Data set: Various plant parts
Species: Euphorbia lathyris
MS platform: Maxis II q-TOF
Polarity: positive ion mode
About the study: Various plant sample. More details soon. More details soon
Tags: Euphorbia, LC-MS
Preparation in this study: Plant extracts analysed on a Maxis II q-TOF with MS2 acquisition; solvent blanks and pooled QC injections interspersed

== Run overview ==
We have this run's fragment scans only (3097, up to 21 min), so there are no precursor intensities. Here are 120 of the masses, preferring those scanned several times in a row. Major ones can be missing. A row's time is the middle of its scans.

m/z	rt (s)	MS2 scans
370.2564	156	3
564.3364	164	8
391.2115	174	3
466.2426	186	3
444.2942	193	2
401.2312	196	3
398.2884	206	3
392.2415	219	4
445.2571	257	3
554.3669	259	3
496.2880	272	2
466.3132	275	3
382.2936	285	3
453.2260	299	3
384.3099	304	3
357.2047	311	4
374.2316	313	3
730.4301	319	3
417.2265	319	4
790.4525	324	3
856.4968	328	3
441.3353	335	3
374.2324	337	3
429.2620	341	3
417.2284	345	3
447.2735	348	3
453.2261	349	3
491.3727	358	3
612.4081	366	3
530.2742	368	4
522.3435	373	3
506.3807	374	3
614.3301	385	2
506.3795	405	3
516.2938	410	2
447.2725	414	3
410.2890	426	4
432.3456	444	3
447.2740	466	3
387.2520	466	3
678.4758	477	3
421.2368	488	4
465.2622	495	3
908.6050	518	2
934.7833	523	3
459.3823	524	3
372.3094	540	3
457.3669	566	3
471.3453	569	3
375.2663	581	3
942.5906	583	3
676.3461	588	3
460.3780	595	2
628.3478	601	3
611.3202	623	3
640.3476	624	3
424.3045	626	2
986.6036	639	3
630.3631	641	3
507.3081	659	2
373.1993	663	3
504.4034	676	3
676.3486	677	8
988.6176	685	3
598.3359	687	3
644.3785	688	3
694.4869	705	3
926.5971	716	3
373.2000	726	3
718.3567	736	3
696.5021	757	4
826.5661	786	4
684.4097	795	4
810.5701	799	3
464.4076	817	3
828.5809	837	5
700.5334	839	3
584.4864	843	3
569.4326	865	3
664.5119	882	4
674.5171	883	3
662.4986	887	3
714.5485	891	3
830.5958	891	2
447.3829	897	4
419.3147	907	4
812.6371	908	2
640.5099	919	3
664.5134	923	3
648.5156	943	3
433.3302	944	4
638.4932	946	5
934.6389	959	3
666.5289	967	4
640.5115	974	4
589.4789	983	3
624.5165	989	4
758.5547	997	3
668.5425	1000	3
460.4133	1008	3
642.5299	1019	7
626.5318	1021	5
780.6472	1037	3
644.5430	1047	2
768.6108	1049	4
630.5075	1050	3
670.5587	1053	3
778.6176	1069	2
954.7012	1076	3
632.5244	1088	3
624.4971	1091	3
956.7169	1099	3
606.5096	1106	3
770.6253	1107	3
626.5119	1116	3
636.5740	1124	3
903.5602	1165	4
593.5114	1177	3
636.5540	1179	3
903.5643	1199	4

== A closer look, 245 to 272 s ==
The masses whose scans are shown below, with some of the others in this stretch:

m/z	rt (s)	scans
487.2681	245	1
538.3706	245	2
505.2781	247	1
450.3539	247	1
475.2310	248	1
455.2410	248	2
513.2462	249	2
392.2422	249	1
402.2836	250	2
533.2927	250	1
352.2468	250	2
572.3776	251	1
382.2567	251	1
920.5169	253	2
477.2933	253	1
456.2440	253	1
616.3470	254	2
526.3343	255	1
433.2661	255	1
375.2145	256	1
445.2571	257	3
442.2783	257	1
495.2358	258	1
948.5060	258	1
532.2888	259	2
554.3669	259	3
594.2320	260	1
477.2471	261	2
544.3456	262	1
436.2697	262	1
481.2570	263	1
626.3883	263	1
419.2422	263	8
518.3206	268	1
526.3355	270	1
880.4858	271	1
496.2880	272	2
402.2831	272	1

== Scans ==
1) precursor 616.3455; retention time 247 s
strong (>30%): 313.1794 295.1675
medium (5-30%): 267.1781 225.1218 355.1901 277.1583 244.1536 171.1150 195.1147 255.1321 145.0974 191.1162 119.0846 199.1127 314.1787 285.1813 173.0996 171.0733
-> C34H50NO9+; most likely C34H46O9 as [M+NH4]+. No structure assigned. Confidence 0.90. Likely class: Prenol lipids.
Annotated peaks: 355.1901 C22H27O4+ | 314.1787 C12H28NO8+ | 313.1794 C20H25O3+ | 295.1675 C20H23O2+ | 277.1583 C20H21O+ | 267.1781 C12H27O6+ | 244.1536 C12H22NO4+ | 195.1147 C15H15+ | 171.1150 C13H15+ | 119.0846 C9H11+

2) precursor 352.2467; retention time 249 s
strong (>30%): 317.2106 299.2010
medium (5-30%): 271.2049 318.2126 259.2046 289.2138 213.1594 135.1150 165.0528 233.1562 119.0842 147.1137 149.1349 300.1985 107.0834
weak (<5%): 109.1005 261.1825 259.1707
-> C20H34NO4+; most likely C20H30O4 as [M+NH4]+. No structure assigned. Confidence 0.95.
Annotated peaks: 317.2106 C20H29O3+ (loss of H2O + NH3) | 289.2138 C19H29O2+ (loss of CH5NO2) | 271.2049 C19H27O+ | 261.1825 C17H25O2+ (loss of C3H9NO2) | 259.2046 C18H27O+ (loss of C2H7NO3) | 165.0528 C9H9O3+ (loss of C11H25NO) | 135.1150 C10H15+ | 119.0842 C9H11+ | 109.1005 C8H13+

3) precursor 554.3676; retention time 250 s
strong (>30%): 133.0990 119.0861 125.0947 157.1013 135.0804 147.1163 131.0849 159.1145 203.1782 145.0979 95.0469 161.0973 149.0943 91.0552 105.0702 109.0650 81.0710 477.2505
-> C30H52NO8+; most likely C30H48O8 as [M+NH4]+. No structure assigned.

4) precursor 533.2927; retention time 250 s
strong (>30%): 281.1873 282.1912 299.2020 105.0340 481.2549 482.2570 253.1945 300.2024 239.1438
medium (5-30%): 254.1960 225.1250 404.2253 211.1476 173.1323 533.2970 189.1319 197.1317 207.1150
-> Ion formula C29H42NO8+; adduct and structure open. What was isolated is the M+1 isotope of that ion. Confidence 0.90.

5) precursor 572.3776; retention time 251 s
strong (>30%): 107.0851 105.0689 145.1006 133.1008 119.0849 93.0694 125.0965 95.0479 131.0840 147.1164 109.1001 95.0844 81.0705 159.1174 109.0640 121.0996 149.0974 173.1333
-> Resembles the [M+NH4]+ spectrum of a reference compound (C=C1C(OC2OC(CO)C(O)C(O)C2O)CC2C(C)(C)C(O)CCC2(C)C1CCC(C)=CCO, m/z 502.3374); the precursor differs by +C4H6O. So [M+NH4]+ of C30H50O9. The formula is firmer than the structure.
Annotated peaks: 147.1164 C11H15+ | 145.1006 C11H13+ | 131.0840 C10H11+ | 119.0849 C9H11+ | 109.1001 C8H13+ | 109.0640 C7H9O+ | 107.0851 C8H11+ | 105.0689 C8H9+ | 95.0844 C7H11+ | 93.0694 C7H9+

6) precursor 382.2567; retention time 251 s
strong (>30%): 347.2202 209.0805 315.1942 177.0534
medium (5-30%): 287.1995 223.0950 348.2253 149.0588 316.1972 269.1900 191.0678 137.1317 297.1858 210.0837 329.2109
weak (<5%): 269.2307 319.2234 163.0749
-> C21H36NO5+; most likely C21H32O5 as [M+NH4]+. No structure assigned. Confidence 0.98.
Annotated peaks: 347.2202 C21H31O4+ (loss of H2O + NH3) | 329.2109 C21H29O3+ (loss of 2 H2O + NH3) | 319.2234 C20H31O3+ (loss of CH5NO2) | 315.1942 C20H27O3+ | 287.1995 C19H27O2+ | 269.1900 C19H25O+ | 223.0950 C12H15O4+ (loss of C9H21NO) | 209.0805 C11H13O4+ (loss of C10H23NO) | 177.0534 C10H9O3+ | 163.0749 C10H11O2+ | 149.0588 C9H9O2+ | 137.1317 C10H17+

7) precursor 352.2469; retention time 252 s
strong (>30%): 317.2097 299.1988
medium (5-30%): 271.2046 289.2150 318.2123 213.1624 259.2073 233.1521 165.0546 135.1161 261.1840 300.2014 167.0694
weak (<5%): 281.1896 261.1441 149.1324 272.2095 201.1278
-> C20H34NO4+; most likely C20H30O4 as [M+NH4]+. No structure assigned. Confidence 0.96.
Annotated peaks: 317.2097 C20H29O3+ (loss of H2O + NH3) | 299.1988 C20H27O2+ (loss of 2 H2O + NH3) | 289.2150 C19H29O2+ (loss of CH5NO2) | 281.1896 C20H25O+ | 271.2046 C19H27O+ | 261.1840 C17H25O2+ (loss of C3H9NO2) | 233.1521 C15H21O2+ (loss of C5H13NO2) | 167.0694 C9H11O3+ (loss of C11H23NO) | 165.0546 C9H9O3+ (loss of C11H25NO) | 135.1161 C10H15+

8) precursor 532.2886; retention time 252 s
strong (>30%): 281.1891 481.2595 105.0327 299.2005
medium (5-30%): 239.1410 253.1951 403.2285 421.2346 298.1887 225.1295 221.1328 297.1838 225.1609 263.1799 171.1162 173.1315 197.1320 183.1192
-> C29H42NO8+; most likely C29H38O8 as [M+NH4]+. No structure assigned. Confidence 0.97.
Annotated peaks: 421.2346 C27H33O4+ | 403.2285 C20H35O8+ (loss of C9H7N) | 299.2005 C20H27O2+ | 297.1838 C20H25O2+ | 281.1891 C20H25O+ | 253.1951 C19H25+ | 239.1410 C17H19O+ | 197.1320 C15H17+ | 173.1315 C13H17+ | 171.1162 C13H15+ | 105.0327 C7H5O+

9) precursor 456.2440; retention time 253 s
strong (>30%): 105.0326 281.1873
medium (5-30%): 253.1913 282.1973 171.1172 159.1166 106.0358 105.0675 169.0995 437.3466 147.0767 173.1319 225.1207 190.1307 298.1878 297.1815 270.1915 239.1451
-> Ion formula probably C27H35O6+. What was isolated is the M+1 isotope of that ion.

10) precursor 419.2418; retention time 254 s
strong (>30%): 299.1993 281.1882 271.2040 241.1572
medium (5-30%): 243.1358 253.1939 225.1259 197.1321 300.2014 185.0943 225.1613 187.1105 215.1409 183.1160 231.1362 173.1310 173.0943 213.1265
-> C24H35O6+; most likely C24H34O6 as [M+H]+. No structure assigned. Confidence 0.90.
Annotated peaks: 299.1993 C20H27O2+ (loss of C4H8O4) | 281.1882 C20H25O+ (loss of C4H10O5) | 271.2040 C19H27O+ (loss of C5H8O5) | 253.1939 C19H25+ (loss of C5H10O6) | 243.1358 C16H19O2+ (loss of C8H16O4) | 241.1572 C17H21O+ (loss of C7H14O5) | 231.1362 C15H19O2+ (loss of C9H16O4) | 225.1613 C17H21+ (loss of C7H14O6) | 225.1259 C16H17O+ (loss of C8H18O5) | 215.1409 C15H19O+ | 213.1265 C15H17O+ | 197.1321 C15H17+ | 187.1105 C13H15O+ | 185.0943 C13H13O+ | 183.1160 C14H15+ | 173.1310 C13H17+ | 173.0943 C12H13O+

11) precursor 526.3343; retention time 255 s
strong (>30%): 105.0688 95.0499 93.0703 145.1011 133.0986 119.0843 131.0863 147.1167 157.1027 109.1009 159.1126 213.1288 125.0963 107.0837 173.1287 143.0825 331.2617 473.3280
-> Small ions: 147.1167 C11H15+, 145.1011 C11H13+, 125.0963 C8H13O+, 119.0843 C9H11+, 109.1009 C8H13+, 105.0688 C8H9+, 93.0703 C7H9+.

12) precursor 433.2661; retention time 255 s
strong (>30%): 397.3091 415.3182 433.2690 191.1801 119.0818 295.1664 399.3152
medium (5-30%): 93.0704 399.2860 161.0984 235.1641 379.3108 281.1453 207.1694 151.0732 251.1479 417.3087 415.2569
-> Precursor loses H2O to 415.2569. Small ions: 93.0704 C7H9+.

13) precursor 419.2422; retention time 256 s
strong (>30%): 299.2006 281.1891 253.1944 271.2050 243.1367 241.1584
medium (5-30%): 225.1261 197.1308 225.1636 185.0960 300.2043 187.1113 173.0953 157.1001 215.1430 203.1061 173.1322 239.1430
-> C24H35O6+; most likely C24H34O6 as [M+H]+. No structure assigned. Confidence 0.90.
Annotated peaks: 299.2006 C20H27O2+ (loss of C4H8O4) | 281.1891 C20H25O+ (loss of C4H10O5) | 271.2050 C19H27O+ (loss of C5H8O5) | 253.1944 C19H25+ (loss of C5H10O6) | 243.1367 C16H19O2+ (loss of C8H16O4) | 241.1584 C17H21O+ (loss of C7H14O5) | 239.1430 C17H19O+ (loss of C7H16O5) | 225.1636 C17H21+ (loss of C7H14O6) | 225.1261 C16H17O+ (loss of C8H18O5) | 215.1430 C15H19O+ | 203.1061 C13H15O2+ | 197.1308 C15H17+ | 187.1113 C13H15O+ | 185.0960 C13H13O+ | 173.1322 C13H17+ | 173.0953 C12H13O+ | 157.1001 C12H13+

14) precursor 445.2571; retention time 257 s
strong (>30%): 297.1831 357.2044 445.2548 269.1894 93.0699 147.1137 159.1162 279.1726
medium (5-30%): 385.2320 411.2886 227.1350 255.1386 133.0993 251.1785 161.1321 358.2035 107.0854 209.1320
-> Ion formula probably C26H37O6+. Confidence 0.79.
Annotated peaks: 445.2548 precursor | 357.2044 C22H29O4+ (loss of C4H8O2) | 297.1831 C20H25O2+ (loss of C6H12O4) | 279.1726 C20H23O+ (loss of C6H14O5) | 269.1894 C19H25O+ (loss of C7H12O5) | 251.1785 C19H23+ (loss of C7H14O6) | 209.1320 C16H17+ | 159.1162 C12H15+ | 107.0854 C8H11+ | 93.0699 C7H9+

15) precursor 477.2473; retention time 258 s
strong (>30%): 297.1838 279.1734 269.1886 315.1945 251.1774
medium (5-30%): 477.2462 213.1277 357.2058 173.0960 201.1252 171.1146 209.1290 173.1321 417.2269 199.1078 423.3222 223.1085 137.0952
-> C26H37O8+; most likely C26H36O8 as [M+H]+. No structure assigned. Confidence 0.94.
Annotated peaks: 477.2462 precursor | 417.2269 C24H33O6+ (loss of C2H4O2) | 357.2058 C22H29O4+ (loss of C4H8O4) | 315.1945 C20H27O3+ (loss of C6H10O5) | 297.1838 C20H25O2+ (loss of C6H12O6) | 279.1734 C20H23O+ (loss of C6H14O7) | 269.1886 C19H25O+ | 251.1774 C19H23+ | 201.1252 C14H17O+ | 173.1321 C13H17+ | 173.0960 C12H13O+ | 137.0952 C9H13O+

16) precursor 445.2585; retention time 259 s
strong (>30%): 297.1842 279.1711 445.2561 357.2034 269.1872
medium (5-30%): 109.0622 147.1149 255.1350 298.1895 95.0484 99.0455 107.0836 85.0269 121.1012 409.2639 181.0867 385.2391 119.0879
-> Ion formula probably C26H37O6+. A better scan would help confirm this.

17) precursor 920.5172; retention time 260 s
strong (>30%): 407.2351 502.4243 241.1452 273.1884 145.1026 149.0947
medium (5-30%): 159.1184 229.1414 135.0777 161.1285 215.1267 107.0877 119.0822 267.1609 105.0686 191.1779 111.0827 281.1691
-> Ion formula probably C45H78NO18+. Confidence 0.81.
Annotated peaks: 502.4243 C32H56NO3+ | 407.2351 C30H31O+ | 267.1609 C18H21NO+• | 241.1452 C16H19NO+• | 229.1414 C12H21O4+ | 215.1267 C11H19O4+ | 191.1779 C14H23+ | 149.0947 C10H13O+ | 105.0686 C8H9+

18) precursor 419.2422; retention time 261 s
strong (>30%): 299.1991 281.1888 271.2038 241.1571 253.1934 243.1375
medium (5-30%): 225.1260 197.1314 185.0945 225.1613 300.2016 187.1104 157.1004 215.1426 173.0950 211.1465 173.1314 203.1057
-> C24H35O6+; most likely C24H34O6 as [M+H]+. No structure assigned. Confidence 0.90.
Annotated peaks: 299.1991 C20H27O2+ (loss of C4H8O4) | 281.1888 C20H25O+ (loss of C4H10O5) | 271.2038 C19H27O+ (loss of C5H8O5) | 253.1934 C19H25+ (loss of C5H10O6) | 243.1375 C16H19O2+ (loss of C8H16O4) | 241.1571 C17H21O+ (loss of C7H14O5) | 225.1613 C17H21+ (loss of C7H14O6) | 225.1260 C16H17O+ (loss of C8H18O5) | 215.1426 C15H19O+ | 211.1465 C16H19+ | 203.1057 C13H15O2+ | 197.1314 C15H17+ | 187.1104 C13H15O+ | 185.0945 C13H13O+ | 173.1314 C13H17+ | 173.0950 C12H13O+ | 157.1004 C12H13+

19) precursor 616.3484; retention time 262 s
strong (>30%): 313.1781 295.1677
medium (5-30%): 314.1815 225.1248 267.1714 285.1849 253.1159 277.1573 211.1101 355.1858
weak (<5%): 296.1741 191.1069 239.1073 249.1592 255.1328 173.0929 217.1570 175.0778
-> C34H50NO9+; most likely C34H46O9 as [M+NH4]+. No structure assigned. Confidence 0.93. Likely class: Prenol lipids.
Annotated peaks: 313.1781 C20H25O3+ | 295.1677 C20H23O2+ | 285.1849 C19H25O2+ | 277.1573 C20H21O+ | 267.1714 C19H23O+ | 225.1248 C16H17O+ | 211.1101 C15H15O+

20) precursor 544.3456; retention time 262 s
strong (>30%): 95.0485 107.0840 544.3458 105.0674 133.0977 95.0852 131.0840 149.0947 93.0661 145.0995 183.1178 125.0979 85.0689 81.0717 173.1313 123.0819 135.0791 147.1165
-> Small ions: 173.1313 C13H17+, 147.1165 C11H15+, 131.0840 C10H11+, 95.0852 C7H11+.

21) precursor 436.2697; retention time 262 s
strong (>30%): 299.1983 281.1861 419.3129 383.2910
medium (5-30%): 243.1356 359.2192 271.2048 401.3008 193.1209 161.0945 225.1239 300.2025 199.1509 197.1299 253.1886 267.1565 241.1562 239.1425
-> Unassigned.

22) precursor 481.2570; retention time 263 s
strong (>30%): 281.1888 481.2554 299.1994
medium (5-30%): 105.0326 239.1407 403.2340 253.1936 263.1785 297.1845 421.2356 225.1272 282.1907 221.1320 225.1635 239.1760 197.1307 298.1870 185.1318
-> Ion formula C29H37O6+; adduct and structure open. Confidence 0.98.
Annotated peaks: 481.2554 precursor | 421.2356 C27H33O4+ (loss of C2H4O2) | 299.1994 C20H27O2+ (loss of C9H10O4) | 297.1845 C20H25O2+ (loss of C9H12O4) | 281.1888 C20H25O+ | 263.1785 C20H23+ | 253.1936 C19H25+ | 239.1407 C17H19O+ | 225.1635 C17H21+ | 225.1272 C16H17O+ | 221.1320 C17H17+ | 197.1307 C15H17+ | 185.1318 C14H17+ | 105.0326 C7H5O+

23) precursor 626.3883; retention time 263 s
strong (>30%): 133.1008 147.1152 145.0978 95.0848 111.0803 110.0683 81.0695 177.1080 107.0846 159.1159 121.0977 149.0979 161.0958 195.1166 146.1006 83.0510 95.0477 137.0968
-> Small ions: 159.1159 C12H15+, 147.1152 C11H15+, 111.0803 C7H11O+, 107.0846 C8H11+, 95.0848 C7H11+, 81.0695 C6H9+.

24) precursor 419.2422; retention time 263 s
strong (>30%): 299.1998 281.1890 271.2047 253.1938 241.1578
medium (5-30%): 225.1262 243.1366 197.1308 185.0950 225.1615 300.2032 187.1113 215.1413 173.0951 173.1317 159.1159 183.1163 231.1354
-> C24H35O6+; most likely C24H34O6 as [M+H]+. No structure assigned. Confidence 0.90.
Annotated peaks: 299.1998 C20H27O2+ (loss of C4H8O4) | 281.1890 C20H25O+ (loss of C4H10O5) | 271.2047 C19H27O+ (loss of C5H8O5) | 253.1938 C19H25+ (loss of C5H10O6) | 243.1366 C16H19O2+ (loss of C8H16O4) | 241.1578 C17H21O+ (loss of C7H14O5) | 231.1354 C15H19O2+ (loss of C9H16O4) | 225.1615 C17H21+ (loss of C7H14O6) | 225.1262 C16H17O+ (loss of C8H18O5) | 215.1413 C15H19O+ | 197.1308 C15H17+ | 187.1113 C13H15O+ | 185.0950 C13H13O+ | 183.1163 C14H15+ | 173.1317 C13H17+ | 173.0951 C12H13O+ | 159.1159 C12H15+

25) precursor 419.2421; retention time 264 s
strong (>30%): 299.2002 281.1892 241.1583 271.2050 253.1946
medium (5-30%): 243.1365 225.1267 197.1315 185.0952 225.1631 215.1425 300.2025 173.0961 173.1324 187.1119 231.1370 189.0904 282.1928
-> C24H35O6+; most likely C24H34O6 as [M+H]+. No structure assigned. Confidence 0.90.
Annotated peaks: 299.2002 C20H27O2+ (loss of C4H8O4) | 281.1892 C20H25O+ (loss of C4H10O5) | 271.2050 C19H27O+ (loss of C5H8O5) | 253.1946 C19H25+ (loss of C5H10O6) | 243.1365 C16H19O2+ (loss of C8H16O4) | 241.1583 C17H21O+ (loss of C7H14O5) | 231.1370 C15H19O2+ (loss of C9H16O4) | 225.1631 C17H21+ (loss of C7H14O6) | 225.1267 C16H17O+ (loss of C8H18O5) | 215.1425 C15H19O+ | 197.1315 C15H17+ | 189.0904 C12H13O2+ | 187.1119 C13H15O+ | 185.0952 C13H13O+ | 173.1324 C13H17+ | 173.0961 C12H13O+

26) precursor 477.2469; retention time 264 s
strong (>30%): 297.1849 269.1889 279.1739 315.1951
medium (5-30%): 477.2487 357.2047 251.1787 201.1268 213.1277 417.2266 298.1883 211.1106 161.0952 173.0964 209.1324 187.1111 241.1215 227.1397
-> C26H37O8+; most likely C26H36O8 as [M+H]+. No structure assigned. Confidence 0.94.
Annotated peaks: 477.2487 precursor | 417.2266 C24H33O6+ (loss of C2H4O2) | 357.2047 C22H29O4+ (loss of C4H8O4) | 315.1951 C20H27O3+ (loss of C6H10O5) | 297.1849 C20H25O2+ (loss of C6H12O6) | 279.1739 C20H23O+ (loss of C6H14O7) | 269.1889 C19H25O+ | 251.1787 C19H23+ | 241.1215 C16H17O2+ | 211.1106 C15H15O+ | 209.1324 C16H17+ | 201.1268 C14H17O+ | 187.1111 C13H15O+ | 161.0952 C11H13O+

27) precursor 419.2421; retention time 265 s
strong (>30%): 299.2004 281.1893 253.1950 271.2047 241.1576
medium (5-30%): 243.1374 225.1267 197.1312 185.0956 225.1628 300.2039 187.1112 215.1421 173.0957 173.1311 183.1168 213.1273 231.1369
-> C24H35O6+; most likely C24H34O6 as [M+H]+. No structure assigned. Confidence 0.90.
Annotated peaks: 299.2004 C20H27O2+ (loss of C4H8O4) | 281.1893 C20H25O+ (loss of C4H10O5) | 271.2047 C19H27O+ (loss of C5H8O5) | 253.1950 C19H25+ (loss of C5H10O6) | 243.1374 C16H19O2+ (loss of C8H16O4) | 241.1576 C17H21O+ (loss of C7H14O5) | 231.1369 C15H19O2+ (loss of C9H16O4) | 225.1628 C17H21+ (loss of C7H14O6) | 225.1267 C16H17O+ (loss of C8H18O5) | 215.1421 C15H19O+ | 213.1273 C15H17O+ | 197.1312 C15H17+ | 187.1112 C13H15O+ | 185.0956 C13H13O+ | 183.1168 C14H15+ | 173.1311 C13H17+ | 173.0957 C12H13O+

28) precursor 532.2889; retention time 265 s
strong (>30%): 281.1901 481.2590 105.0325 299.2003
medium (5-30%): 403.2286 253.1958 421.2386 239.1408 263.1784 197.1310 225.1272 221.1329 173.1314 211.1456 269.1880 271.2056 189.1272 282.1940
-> C29H42NO8+; most likely C29H38O8 as [M+NH4]+. No structure assigned. Confidence 0.98.
Annotated peaks: 403.2286 C20H35O8+ (loss of C9H7N) | 299.2003 C20H27O2+ | 281.1901 C20H25O+ | 271.2056 C19H27O+ | 269.1880 C19H25O+ | 263.1784 C20H23+ | 239.1408 C17H19O+ | 225.1272 C16H17O+ | 211.1456 C16H19+ | 197.1310 C15H17+ | 189.1272 C13H17O+ | 173.1314 C13H17+ | 105.0325 C7H5O+

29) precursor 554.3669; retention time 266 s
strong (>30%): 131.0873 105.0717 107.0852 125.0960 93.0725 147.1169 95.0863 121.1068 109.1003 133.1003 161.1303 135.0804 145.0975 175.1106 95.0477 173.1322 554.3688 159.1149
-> Ion formula C30H52NO8+; adduct and structure open.

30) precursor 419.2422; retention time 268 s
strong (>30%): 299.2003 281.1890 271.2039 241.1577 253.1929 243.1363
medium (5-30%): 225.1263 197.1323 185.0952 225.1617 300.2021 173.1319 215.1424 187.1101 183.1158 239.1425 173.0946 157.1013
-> C24H35O6+; most likely C24H34O6 as [M+H]+. No structure assigned. Confidence 0.90.
Annotated peaks: 299.2003 C20H27O2+ (loss of C4H8O4) | 281.1890 C20H25O+ (loss of C4H10O5) | 271.2039 C19H27O+ (loss of C5H8O5) | 253.1929 C19H25+ (loss of C5H10O6) | 243.1363 C16H19O2+ (loss of C8H16O4) | 241.1577 C17H21O+ (loss of C7H14O5) | 239.1425 C17H19O+ (loss of C7H16O5) | 225.1617 C17H21+ (loss of C7H14O6) | 225.1263 C16H17O+ (loss of C8H18O5) | 215.1424 C15H19O+ | 197.1323 C15H17+ | 187.1101 C13H15O+ | 185.0952 C13H13O+ | 183.1158 C14H15+ | 173.1319 C13H17+ | 173.0946 C12H13O+ | 157.1013 C12H13+

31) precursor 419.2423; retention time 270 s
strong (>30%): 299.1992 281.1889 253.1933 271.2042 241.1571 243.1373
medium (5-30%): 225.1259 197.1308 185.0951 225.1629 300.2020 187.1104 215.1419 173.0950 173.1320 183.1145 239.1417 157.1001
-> C24H35O6+; most likely C24H34O6 as [M+H]+. No structure assigned. Confidence 0.90.
Annotated peaks: 299.1992 C20H27O2+ (loss of C4H8O4) | 281.1889 C20H25O+ (loss of C4H10O5) | 271.2042 C19H27O+ (loss of C5H8O5) | 253.1933 C19H25+ (loss of C5H10O6) | 243.1373 C16H19O2+ (loss of C8H16O4) | 241.1571 C17H21O+ (loss of C7H14O5) | 239.1417 C17H19O+ (loss of C7H16O5) | 225.1629 C17H21+ (loss of C7H14O6) | 225.1259 C16H17O+ (loss of C8H18O5) | 215.1419 C15H19O+ | 197.1308 C15H17+ | 187.1104 C13H15O+ | 185.0951 C13H13O+ | 173.1320 C13H17+ | 173.0950 C12H13O+ | 157.1001 C12H13+

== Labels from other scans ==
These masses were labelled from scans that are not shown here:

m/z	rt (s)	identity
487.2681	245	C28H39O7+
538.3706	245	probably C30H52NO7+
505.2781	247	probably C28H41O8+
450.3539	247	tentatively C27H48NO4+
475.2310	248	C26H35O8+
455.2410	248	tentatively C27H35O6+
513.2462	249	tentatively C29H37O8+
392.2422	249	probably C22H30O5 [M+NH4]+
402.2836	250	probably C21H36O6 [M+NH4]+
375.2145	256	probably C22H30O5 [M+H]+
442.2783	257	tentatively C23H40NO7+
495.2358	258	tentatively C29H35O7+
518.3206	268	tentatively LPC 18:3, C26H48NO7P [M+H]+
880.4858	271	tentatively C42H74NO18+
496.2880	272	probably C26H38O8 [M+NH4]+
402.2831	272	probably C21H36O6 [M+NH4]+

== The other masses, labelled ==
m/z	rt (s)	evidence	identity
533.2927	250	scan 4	perhaps an isotope peak of C29H42NO8+
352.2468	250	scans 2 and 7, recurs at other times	probably C20H30O4 [M+NH4]+ (perhaps background, or a peak's tail)
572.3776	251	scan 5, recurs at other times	probably C30H50O9 [M+NH4]+ (perhaps background, or a peak's tail)
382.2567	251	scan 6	probably C21H32O5 [M+NH4]+
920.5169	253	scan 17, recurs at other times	tentatively C45H78NO18+ (perhaps background, or a peak's tail)
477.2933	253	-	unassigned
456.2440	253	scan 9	perhaps an isotope peak of C27H35O6+
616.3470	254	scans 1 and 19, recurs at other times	probably C34H46O9 [M+NH4]+ (perhaps background, or a peak's tail)
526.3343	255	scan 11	unassigned
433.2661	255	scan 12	unassigned
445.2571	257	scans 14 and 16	tentatively C26H37O6+
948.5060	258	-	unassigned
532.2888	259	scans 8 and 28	probably C29H38O8 [M+NH4]+
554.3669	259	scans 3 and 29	probably C30H48O8 [M+NH4]+
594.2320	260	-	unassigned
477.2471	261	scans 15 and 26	probably C26H36O8 [M+H]+
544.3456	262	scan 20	unassigned
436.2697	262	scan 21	unassigned
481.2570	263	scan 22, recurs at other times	C29H37O6+ (perhaps background, or a peak's tail)
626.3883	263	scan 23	unassigned
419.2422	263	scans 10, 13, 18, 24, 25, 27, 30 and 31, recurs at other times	probably C24H34O6 [M+H]+ (perhaps background, or a peak's tail)
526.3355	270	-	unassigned